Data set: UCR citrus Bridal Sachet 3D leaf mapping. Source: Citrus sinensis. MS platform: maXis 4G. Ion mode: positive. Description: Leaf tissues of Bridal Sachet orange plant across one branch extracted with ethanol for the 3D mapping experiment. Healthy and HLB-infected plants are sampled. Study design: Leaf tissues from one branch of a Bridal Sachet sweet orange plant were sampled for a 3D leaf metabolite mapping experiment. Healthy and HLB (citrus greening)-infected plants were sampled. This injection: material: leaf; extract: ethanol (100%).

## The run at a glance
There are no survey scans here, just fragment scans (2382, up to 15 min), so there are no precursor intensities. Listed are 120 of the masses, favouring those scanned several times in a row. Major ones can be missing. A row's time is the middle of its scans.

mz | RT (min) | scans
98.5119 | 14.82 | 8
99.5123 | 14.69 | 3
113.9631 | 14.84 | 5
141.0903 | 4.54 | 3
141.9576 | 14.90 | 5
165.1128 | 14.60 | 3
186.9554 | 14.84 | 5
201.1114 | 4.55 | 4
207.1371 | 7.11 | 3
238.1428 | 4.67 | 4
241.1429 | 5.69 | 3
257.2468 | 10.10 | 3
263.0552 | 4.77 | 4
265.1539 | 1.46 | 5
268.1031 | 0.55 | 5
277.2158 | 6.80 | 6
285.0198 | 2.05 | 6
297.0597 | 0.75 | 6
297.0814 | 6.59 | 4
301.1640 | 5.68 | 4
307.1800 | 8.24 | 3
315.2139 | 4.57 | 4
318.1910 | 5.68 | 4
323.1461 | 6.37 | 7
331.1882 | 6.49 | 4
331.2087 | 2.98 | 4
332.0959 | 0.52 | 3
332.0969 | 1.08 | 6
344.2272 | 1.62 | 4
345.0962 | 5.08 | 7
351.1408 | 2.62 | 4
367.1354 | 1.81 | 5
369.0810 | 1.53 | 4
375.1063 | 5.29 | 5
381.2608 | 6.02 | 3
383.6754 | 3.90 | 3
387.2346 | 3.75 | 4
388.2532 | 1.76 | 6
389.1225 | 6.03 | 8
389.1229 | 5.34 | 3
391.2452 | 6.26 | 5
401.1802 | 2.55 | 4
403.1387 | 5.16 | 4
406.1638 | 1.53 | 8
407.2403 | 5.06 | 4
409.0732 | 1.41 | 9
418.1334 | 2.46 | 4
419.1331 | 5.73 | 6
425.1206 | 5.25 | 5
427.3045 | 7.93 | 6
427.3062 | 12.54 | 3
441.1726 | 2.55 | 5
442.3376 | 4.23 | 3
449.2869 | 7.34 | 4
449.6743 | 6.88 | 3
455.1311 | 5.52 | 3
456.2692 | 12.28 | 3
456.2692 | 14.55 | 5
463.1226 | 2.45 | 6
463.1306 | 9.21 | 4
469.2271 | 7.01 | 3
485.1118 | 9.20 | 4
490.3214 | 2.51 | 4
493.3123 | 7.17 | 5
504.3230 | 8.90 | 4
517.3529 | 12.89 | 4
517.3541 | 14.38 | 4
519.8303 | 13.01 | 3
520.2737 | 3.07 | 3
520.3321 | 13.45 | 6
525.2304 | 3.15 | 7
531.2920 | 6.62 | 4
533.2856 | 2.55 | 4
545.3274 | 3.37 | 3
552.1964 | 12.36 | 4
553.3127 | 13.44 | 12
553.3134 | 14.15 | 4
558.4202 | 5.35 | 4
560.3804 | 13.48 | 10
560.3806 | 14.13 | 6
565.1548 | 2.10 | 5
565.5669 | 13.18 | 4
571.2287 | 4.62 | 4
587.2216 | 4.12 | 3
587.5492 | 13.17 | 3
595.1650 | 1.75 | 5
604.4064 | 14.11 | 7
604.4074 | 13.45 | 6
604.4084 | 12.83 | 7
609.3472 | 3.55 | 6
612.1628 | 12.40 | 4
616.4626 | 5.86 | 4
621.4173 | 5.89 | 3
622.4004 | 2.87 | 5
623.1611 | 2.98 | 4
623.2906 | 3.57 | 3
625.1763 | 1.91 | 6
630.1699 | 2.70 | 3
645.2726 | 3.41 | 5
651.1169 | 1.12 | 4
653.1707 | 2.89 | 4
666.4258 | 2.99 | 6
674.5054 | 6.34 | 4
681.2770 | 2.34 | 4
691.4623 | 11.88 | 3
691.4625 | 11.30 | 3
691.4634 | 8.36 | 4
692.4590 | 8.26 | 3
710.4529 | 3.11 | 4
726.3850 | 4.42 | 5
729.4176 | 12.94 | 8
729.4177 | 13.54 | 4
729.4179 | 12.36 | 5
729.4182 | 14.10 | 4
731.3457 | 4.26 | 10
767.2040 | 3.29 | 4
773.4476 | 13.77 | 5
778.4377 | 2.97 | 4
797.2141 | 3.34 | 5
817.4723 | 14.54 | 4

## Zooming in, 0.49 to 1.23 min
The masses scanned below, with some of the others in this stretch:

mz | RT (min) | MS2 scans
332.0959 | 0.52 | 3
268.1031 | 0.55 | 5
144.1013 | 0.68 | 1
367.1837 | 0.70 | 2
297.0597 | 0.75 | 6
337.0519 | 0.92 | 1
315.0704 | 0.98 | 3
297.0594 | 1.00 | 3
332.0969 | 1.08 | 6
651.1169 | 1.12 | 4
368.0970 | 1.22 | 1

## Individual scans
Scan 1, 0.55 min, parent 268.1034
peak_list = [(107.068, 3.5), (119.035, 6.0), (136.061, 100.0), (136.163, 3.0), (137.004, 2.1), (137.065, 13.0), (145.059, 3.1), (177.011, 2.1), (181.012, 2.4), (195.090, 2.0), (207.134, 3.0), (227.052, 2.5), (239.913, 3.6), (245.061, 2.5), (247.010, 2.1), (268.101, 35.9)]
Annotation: Likely Adenosine, Nc1ncnc2c1ncn2C1OC(CO)C(O)C1O (C10H13N5O4, [M+H]+). Estimated probability 0.73.
Peak formulas, by exact mass: 136.061 = C5H6N5+ protonated adenine; 268.101 = precursor
Structure candidates for C10H13N5O4 [M+H]+, most likely first: Adenosine, Nc1ncnc2c1ncn2C1OC(CO)C(O)C1O, p=0.73; other, p=0.27

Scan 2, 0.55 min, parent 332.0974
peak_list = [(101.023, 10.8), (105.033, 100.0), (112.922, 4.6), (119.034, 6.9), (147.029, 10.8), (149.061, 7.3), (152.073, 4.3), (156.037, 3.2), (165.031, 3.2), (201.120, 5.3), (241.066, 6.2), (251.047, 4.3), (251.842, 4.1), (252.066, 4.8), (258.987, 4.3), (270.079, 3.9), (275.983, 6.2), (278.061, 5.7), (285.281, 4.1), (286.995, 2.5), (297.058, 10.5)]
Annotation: Ion C13H18NO9+, likely [M+NH4]+ of C13H14O9; structure open. A better scan would help confirm this. Estimated probability 0.93.
Peak formulas, by exact mass: 101.023 = C4H5O3+; 105.033 = C7H5O+; 119.034 = C4H7O4+; 147.029 = C5H7O5+; 297.058 = C13H13O8+ (H2O + NH3 lost)
Structure candidates for C13H14O9 [M+NH4]+, most likely first: 2-benzoyloxy-3,4,5-trihydroxyhexanedioic acid, O=C(OC(C(=O)O)C(O)C(O)C(O)C(=O)O)c1ccccc1, p=0.45; O=C(OC(C(O)C(=O)O)C(O)C(O)C(=O)O)c1ccccc1 (in silico), p=0.04; other, p=0.51

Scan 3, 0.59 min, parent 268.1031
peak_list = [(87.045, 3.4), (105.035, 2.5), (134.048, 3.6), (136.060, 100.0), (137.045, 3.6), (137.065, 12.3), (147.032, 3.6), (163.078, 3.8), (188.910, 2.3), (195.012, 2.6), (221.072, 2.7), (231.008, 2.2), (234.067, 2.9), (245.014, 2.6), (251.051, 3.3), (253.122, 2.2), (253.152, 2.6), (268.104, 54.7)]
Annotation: Likely Adenosine, Nc1ncnc2c1ncn2C1OC(CO)C(O)C1O (C10H13N5O4, [M+H]+). Estimated probability 0.89. Likely class: Purine nucleosides.
Structure candidates for C10H13N5O4 [M+H]+, most likely first: Adenosine, Nc1ncnc2c1ncn2C1OC(CO)C(O)C1O, p=0.89; other, p=0.11

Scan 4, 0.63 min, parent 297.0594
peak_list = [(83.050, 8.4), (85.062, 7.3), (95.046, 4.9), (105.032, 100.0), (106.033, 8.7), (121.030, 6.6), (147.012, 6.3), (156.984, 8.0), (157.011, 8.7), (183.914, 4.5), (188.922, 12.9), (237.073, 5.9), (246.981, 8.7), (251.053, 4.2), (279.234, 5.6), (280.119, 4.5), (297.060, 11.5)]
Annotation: Ion C13H13O8+, likely [M+H]+ of C13H12O8; structure open. A better scan would help confirm this. Estimated probability 0.72.
Peak formulas, by exact mass: 83.050 = C5H7O+; 105.032 = C7H5O+; 251.053 = C12H11O6+ (CH2O2 lost); 297.060 = precursor
Structure candidates for C13H12O8 [M+H]+, most likely first: 2-(2-benzoyloxy-2-oxoethyl)-2-hydroxybutanedioic acid, O=C(O)CC(O)(CC(=O)OC(=O)c1ccccc1)C(=O)O, p=0.08; 2-benzoyloxypropane-1,2,3-tricarboxylic acid, O=C(O)CC(CC(=O)O)(OC(=O)c1ccccc1)C(=O)O, p=0.05; other, p=0.87

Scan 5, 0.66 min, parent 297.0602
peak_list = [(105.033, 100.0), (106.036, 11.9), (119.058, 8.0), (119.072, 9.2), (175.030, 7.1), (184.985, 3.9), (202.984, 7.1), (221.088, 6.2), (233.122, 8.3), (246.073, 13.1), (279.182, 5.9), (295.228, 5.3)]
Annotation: Ion C13H13O8+, likely [M+H]+ of C13H12O8; structure open. A better scan would help confirm this. Estimated probability 0.72.
Peak formulas, by exact mass: 105.033 = C7H5O+
Structure candidates for C13H12O8 [M+H]+, most likely first: 2-(2-benzoyloxy-2-oxoethyl)-2-hydroxybutanedioic acid, O=C(O)CC(O)(CC(=O)OC(=O)c1ccccc1)C(=O)O, p=0.08; 2-benzoyloxypropane-1,2,3-tricarboxylic acid, O=C(O)CC(CC(=O)O)(OC(=O)c1ccccc1)C(=O)O, p=0.05; other, p=0.87

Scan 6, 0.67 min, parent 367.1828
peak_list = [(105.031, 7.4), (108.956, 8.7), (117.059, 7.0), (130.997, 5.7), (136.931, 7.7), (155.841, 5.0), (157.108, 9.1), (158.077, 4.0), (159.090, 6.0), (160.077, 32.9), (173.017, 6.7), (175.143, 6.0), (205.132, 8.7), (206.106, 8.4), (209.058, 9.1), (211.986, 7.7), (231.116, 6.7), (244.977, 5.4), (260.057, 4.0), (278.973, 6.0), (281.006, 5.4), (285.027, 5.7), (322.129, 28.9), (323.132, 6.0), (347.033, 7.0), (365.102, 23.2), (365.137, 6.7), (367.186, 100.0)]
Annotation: The ion is C18H27N2O6+. A better scan would help confirm this.

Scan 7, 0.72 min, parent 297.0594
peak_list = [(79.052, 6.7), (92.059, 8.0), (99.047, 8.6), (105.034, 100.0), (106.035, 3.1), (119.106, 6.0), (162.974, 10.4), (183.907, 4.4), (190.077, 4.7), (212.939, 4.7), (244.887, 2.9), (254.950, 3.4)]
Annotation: Ion C13H13O8+, likely [M+H]+ of C13H12O8; structure open. A better scan would help confirm this. Estimated probability 0.72.
Peak formulas, by exact mass: 105.034 = C7H5O+
Structure candidates for C13H12O8 [M+H]+, most likely first: 2-(2-benzoyloxy-2-oxoethyl)-2-hydroxybutanedioic acid, O=C(O)CC(O)(CC(=O)OC(=O)c1ccccc1)C(=O)O, p=0.08; 2-benzoyloxypropane-1,2,3-tricarboxylic acid, O=C(O)CC(CC(=O)O)(OC(=O)c1ccccc1)C(=O)O, p=0.05; other, p=0.87

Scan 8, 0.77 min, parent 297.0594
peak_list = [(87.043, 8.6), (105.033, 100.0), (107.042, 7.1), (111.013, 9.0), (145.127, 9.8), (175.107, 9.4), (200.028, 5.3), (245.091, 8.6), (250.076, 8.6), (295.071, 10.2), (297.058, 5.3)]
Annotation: Ion C13H13O8+, likely [M+H]+ of C13H12O8; structure open. A better scan would help confirm this. Estimated probability 0.72.
Peak formulas, by exact mass: 87.043 = C4H7O2+; 105.033 = C7H5O+; 297.058 = precursor
Structure candidates for C13H12O8 [M+H]+, most likely first: 2-(2-benzoyloxy-2-oxoethyl)-2-hydroxybutanedioic acid, O=C(O)CC(O)(CC(=O)OC(=O)c1ccccc1)C(=O)O, p=0.08; 2-benzoyloxypropane-1,2,3-tricarboxylic acid, O=C(O)CC(CC(=O)O)(OC(=O)c1ccccc1)C(=O)O, p=0.05; other, p=0.87

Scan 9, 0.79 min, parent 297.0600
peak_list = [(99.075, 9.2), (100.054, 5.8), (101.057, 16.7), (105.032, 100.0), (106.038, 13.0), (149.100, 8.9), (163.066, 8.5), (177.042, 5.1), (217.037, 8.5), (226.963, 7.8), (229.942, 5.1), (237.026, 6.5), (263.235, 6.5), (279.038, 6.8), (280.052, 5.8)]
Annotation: Ion C13H13O8+, likely [M+H]+ of C13H12O8; structure open. A better scan would help confirm this. Estimated probability 0.72.
Peak formulas, by exact mass: 105.032 = C7H5O+
Structure candidates for C13H12O8 [M+H]+, most likely first: 2-(2-benzoyloxy-2-oxoethyl)-2-hydroxybutanedioic acid, O=C(O)CC(O)(CC(=O)OC(=O)c1ccccc1)C(=O)O, p=0.08; 2-benzoyloxypropane-1,2,3-tricarboxylic acid, O=C(O)CC(CC(=O)O)(OC(=O)c1ccccc1)C(=O)O, p=0.05; other, p=0.87

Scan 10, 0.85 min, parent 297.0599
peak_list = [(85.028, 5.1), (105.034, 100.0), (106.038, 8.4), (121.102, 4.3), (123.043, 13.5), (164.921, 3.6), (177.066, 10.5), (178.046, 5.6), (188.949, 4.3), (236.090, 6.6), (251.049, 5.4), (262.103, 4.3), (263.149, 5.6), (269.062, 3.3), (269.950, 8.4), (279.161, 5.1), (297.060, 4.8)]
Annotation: Ion C13H13O8+, likely [M+H]+ of C13H12O8; structure open. A better scan would help confirm this. Estimated probability 0.72.
Peak formulas, by exact mass: 85.028 = C4H5O2+; 105.034 = C7H5O+; 123.043 = C7H7O2+; 297.060 = precursor
Structure candidates for C13H12O8 [M+H]+, most likely first: 2-(2-benzoyloxy-2-oxoethyl)-2-hydroxybutanedioic acid, O=C(O)CC(O)(CC(=O)OC(=O)c1ccccc1)C(=O)O, p=0.08; 2-benzoyloxypropane-1,2,3-tricarboxylic acid, O=C(O)CC(CC(=O)O)(OC(=O)c1ccccc1)C(=O)O, p=0.05; other, p=0.87

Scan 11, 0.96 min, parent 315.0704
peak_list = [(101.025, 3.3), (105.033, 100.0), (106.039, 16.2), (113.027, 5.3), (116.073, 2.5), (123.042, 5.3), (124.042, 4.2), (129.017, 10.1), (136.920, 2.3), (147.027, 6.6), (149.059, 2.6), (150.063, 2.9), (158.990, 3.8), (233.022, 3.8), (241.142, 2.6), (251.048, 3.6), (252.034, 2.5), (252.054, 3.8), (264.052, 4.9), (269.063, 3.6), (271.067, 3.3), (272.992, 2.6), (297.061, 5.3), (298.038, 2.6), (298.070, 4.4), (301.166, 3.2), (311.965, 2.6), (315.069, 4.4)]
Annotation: Tentative composition C13H15O9+. A better scan would help confirm this. Estimated probability 0.79.
Peak formulas, by exact mass: 105.033 = C7H5O+; 129.017 = C5H5O4+; 147.027 = C5H7O5+; 297.061 = C13H13O8+ (H2O lost); 315.069 = precursor

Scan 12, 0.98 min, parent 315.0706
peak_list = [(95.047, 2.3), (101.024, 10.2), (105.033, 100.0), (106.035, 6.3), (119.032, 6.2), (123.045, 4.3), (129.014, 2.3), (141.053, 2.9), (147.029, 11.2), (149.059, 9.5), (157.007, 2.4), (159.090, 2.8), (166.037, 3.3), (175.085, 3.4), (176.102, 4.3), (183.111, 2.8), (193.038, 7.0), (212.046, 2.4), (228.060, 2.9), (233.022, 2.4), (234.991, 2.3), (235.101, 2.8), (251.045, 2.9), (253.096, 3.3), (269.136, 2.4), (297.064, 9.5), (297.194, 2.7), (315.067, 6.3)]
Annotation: [M+H]+ of C13H14O9; best candidate, uncertain: 2-benzoyloxy-3,4,5-trihydroxyhexanedioic acid, O=C(OC(C(=O)O)C(O)C(O)C(O)C(=O)O)c1ccccc1. Estimated probability 0.61.
Peak formulas, by exact mass: 101.024 = C4H5O3+; 105.033 = C7H5O+; 119.032 = C4H7O4+; 123.045 = C7H7O2+; 147.029 = C5H7O5+; 149.059 = C9H9O2+; 315.067 = precursor
Structure candidates for C13H14O9 [M+H]+, most likely first: 2-benzoyloxy-3,4,5-trihydroxyhexanedioic acid, O=C(OC(C(=O)O)C(O)C(O)C(O)C(=O)O)c1ccccc1, p=0.61; other, p=0.39

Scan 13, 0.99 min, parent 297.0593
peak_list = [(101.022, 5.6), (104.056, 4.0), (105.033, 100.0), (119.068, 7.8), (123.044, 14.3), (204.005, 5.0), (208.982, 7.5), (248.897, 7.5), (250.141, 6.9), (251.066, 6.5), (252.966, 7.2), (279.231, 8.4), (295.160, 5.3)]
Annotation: Appears at about the same time as scan 12, and together they fit one molecule, C13H14O9, as [M+H]+ there and [M+H-H2O]+ here. So this ion is probably C13H13O8+.
Peak formulas, by exact mass: 101.022 = C4H5O3+; 105.033 = C7H5O+; 123.044 = C7H7O2+
Structure candidates for C13H12O8 [M+H]+, most likely first: 2-(2-benzoyloxy-2-oxoethyl)-2-hydroxybutanedioic acid, O=C(O)CC(O)(CC(=O)OC(=O)c1ccccc1)C(=O)O, p=0.08; 2-benzoyloxypropane-1,2,3-tricarboxylic acid, O=C(O)CC(CC(=O)O)(OC(=O)c1ccccc1)C(=O)O, p=0.05; other, p=0.87

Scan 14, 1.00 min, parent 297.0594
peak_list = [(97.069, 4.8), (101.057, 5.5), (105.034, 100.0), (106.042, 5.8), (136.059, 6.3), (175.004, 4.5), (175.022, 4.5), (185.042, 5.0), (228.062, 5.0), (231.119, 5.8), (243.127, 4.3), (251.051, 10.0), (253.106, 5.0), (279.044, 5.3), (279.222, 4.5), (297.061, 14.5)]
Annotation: Comes out with scan 12, and the two masses fit one molecule, C13H14O9, as [M+H]+ there and [M+H-H2O]+ here. So this ion is probably C13H13O8+.
Peak formulas, by exact mass: 105.034 = C7H5O+; 175.022 = C6H7O6+; 185.042 = C8H9O5+; 297.061 = precursor
Structure candidates for C13H12O8 [M+H]+, most likely first: 2-(2-benzoyloxy-2-oxoethyl)-2-hydroxybutanedioic acid, O=C(O)CC(O)(CC(=O)OC(=O)c1ccccc1)C(=O)O, p=0.08; 2-benzoyloxypropane-1,2,3-tricarboxylic acid, O=C(O)CC(CC(=O)O)(OC(=O)c1ccccc1)C(=O)O, p=0.05; other, p=0.87

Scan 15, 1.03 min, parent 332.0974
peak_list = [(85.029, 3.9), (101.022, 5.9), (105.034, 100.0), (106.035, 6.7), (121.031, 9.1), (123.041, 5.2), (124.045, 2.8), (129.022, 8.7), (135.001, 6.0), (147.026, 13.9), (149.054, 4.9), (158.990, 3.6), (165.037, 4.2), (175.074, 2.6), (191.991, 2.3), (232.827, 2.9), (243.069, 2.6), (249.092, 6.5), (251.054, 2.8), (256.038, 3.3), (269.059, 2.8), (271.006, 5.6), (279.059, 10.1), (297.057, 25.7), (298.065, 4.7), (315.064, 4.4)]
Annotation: Ion C13H18NO9+, likely [M+NH4]+ of C13H14O9; structure open. A better scan would help confirm this. Estimated probability 0.93.
Peak formulas, by exact mass: 101.022 = C4H5O3+; 105.034 = C7H5O+; 297.057 = C13H13O8+ (H2O + NH3 lost)
Structure candidates for C13H14O9 [M+NH4]+, most likely first: 2-benzoyloxy-3,4,5-trihydroxyhexanedioic acid, O=C(OC(C(=O)O)C(O)C(O)C(O)C(=O)O)c1ccccc1, p=0.45; O=C(OC(C(O)C(=O)O)C(O)C(O)C(=O)O)c1ccccc1 (in silico), p=0.04; other, p=0.51

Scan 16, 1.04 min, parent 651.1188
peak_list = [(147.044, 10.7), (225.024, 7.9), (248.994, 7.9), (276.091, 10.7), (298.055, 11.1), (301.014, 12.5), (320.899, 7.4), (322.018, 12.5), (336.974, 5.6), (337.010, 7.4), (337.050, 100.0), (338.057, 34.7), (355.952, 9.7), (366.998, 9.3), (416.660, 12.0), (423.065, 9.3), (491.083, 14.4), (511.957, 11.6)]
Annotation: Appears at about the same time as scan 15, and together they fit one molecule, C13H14O9, as [M+NH4]+ there and [2M+Na]+ here. The ion is then C26H28NaO18+.
Peak formulas, by exact mass: 147.044 = C9H7O2+; 225.024 = C6H9O9+; 423.065 = C20H16NaO9+
Structure candidates for C26H28O18 [M+Na]+, most likely first: O=C(OCC1OC(OC(=O)c2ccc(OC3OC(C(=O)O)C(O)C(O)C3O)cc2)C(O)C(O)C1O)c1cc(O)c(O)c(O)c1 (in silico), p=0.14; other, p=0.86

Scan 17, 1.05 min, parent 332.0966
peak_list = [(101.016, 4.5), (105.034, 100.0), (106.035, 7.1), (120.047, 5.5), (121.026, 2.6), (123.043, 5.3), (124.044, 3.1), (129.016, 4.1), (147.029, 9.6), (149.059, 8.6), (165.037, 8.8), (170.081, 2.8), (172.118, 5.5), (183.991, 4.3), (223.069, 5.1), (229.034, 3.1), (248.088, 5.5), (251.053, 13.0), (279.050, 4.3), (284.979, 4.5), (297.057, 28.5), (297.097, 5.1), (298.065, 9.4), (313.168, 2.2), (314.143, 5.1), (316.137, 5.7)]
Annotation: Ion C13H18NO9+, likely [M+NH4]+ of C13H14O9; structure open. A better scan would help confirm this. Estimated probability 0.93.
Peak formulas, by exact mass: 105.034 = C7H5O+; 123.043 = C7H7O2+; 147.029 = C5H7O5+; 149.059 = C9H9O2+; 165.037 = C5H9O6+; 251.053 = C12H11O6+; 279.050 = C13H11O7+ (2 H2O + NH3 lost); 297.057 = C13H13O8+ (H2O + NH3 lost)
Structure candidates for C13H14O9 [M+NH4]+, most likely first: 2-benzoyloxy-3,4,5-trihydroxyhexanedioic acid, O=C(OC(C(=O)O)C(O)C(O)C(O)C(=O)O)c1ccccc1, p=0.45; O=C(OC(C(O)C(=O)O)C(O)C(O)C(=O)O)c1ccccc1 (in silico), p=0.04; other, p=0.51

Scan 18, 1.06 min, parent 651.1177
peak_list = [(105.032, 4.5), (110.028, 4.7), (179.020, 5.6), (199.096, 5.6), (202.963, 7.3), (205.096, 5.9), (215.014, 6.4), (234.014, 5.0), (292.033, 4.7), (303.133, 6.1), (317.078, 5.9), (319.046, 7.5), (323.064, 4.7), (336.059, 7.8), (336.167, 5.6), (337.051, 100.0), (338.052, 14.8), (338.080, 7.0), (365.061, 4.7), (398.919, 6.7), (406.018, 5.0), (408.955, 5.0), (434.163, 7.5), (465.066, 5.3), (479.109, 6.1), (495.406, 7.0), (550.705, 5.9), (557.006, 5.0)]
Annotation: Elutes with scan 15, and together they fit one molecule, C13H14O9, as [M+NH4]+ there and [2M+Na]+ here. The ion is then C26H28NaO18+.
Peak formulas, by exact mass: 199.096 = C10H15O4+; 215.014 = C6H8NaO7+; 303.133 = C19H20NaO2+; 319.046 = C15H11O8+

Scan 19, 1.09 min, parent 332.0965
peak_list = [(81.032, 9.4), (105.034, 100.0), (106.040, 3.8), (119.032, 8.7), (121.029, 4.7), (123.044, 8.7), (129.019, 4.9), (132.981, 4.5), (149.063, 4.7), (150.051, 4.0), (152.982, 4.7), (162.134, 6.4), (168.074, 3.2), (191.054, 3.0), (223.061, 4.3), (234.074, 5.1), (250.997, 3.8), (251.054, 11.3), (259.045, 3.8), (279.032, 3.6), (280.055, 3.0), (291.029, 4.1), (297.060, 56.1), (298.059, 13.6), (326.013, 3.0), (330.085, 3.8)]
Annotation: [M+NH4]+ of C13H14O9; best candidate, uncertain: 2-benzoyloxy-3,4,5-trihydroxyhexanedioic acid, O=C(OC(C(=O)O)C(O)C(O)C(O)C(=O)O)c1ccccc1. Estimated probability 0.53.
Peak formulas, by exact mass: 81.032 = C5H5O+; 105.034 = C7H5O+; 119.032 = C4H7O4+; 121.029 = C7H5O2+; 123.044 = C7H7O2+; 129.019 = C5H5O4+; 223.061 = C11H11O5+; 234.074 = C12H12NO4+; 251.054 = C12H11O6+; 297.060 = C13H13O8+ (H2O + NH3 lost)
Structure candidates for C13H14O9 [M+NH4]+, most likely first: 2-benzoyloxy-3,4,5-trihydroxyhexanedioic acid, O=C(OC(C(=O)O)C(O)C(O)C(O)C(=O)O)c1ccccc1, p=0.53; other, p=0.47

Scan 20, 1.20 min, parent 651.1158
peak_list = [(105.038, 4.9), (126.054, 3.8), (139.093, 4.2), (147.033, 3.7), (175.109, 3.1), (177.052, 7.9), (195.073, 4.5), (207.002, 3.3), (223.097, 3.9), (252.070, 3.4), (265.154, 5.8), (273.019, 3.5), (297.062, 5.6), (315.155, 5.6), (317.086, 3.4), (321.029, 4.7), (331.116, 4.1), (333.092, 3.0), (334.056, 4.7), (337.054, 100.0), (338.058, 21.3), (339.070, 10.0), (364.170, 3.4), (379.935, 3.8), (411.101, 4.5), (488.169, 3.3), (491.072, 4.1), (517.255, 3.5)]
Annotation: Elutes with scan 19, and together they fit one molecule, C13H14O9, as [M+NH4]+ there and [2M+Na]+ here. That would make the ion C26H28NaO18+.
Peak formulas, by exact mass: 177.052 = C8H10NaO3+; 265.154 = C17H22NaO+; 297.062 = C13H13O8+; 411.101 = C20H20NaO8+

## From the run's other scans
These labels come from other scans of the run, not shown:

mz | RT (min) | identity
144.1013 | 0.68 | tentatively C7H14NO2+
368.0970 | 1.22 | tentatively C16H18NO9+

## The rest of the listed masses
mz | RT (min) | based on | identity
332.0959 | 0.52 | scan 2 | probably C13H14O9 [M+NH4]+
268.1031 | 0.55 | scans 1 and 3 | likely Adenosine, C10H13N5O4 [M+H]+
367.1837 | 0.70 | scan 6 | probably C18H27N2O6+
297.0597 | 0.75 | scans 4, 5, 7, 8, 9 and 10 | probably C13H12O8 [M+H]+
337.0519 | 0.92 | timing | probably [M+Na]+ of the molecule that gives 315.0704 (C13H14O9)
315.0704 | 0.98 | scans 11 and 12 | tentatively 2-benzoyloxy-3,4,5-trihydroxyhexanedioic acid, C13H14O9 [M+H]+
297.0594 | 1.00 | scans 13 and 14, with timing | probably [M+H-H2O]+ of the molecule that gives 315.0704 (C13H14O9)
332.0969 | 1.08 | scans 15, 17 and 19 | tentatively 2-benzoyloxy-3,4,5-trihydroxyhexanedioic acid, C13H14O9 [M+NH4]+
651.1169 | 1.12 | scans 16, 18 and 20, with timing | probably [2M+Na]+ of the molecule that gives 332.0969 (C13H14O9)

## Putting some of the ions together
- At 0.98 min, 3 masses probably come from one molecule, tentatively 2-benzoyloxy-3,4,5-trihydroxyhexanedioic acid (C13H14O9): 315.0704 [M+H]+, 337.0519 [M+Na]+ and 297.0594 [M+H-H2O]+.
- At 1.08 min, 2 masses probably come from one molecule, tentatively 2-benzoyloxy-3,4,5-trihydroxyhexanedioic acid (C13H14O9): 332.0969 [M+NH4]+ and 651.1169 [2M+Na]+.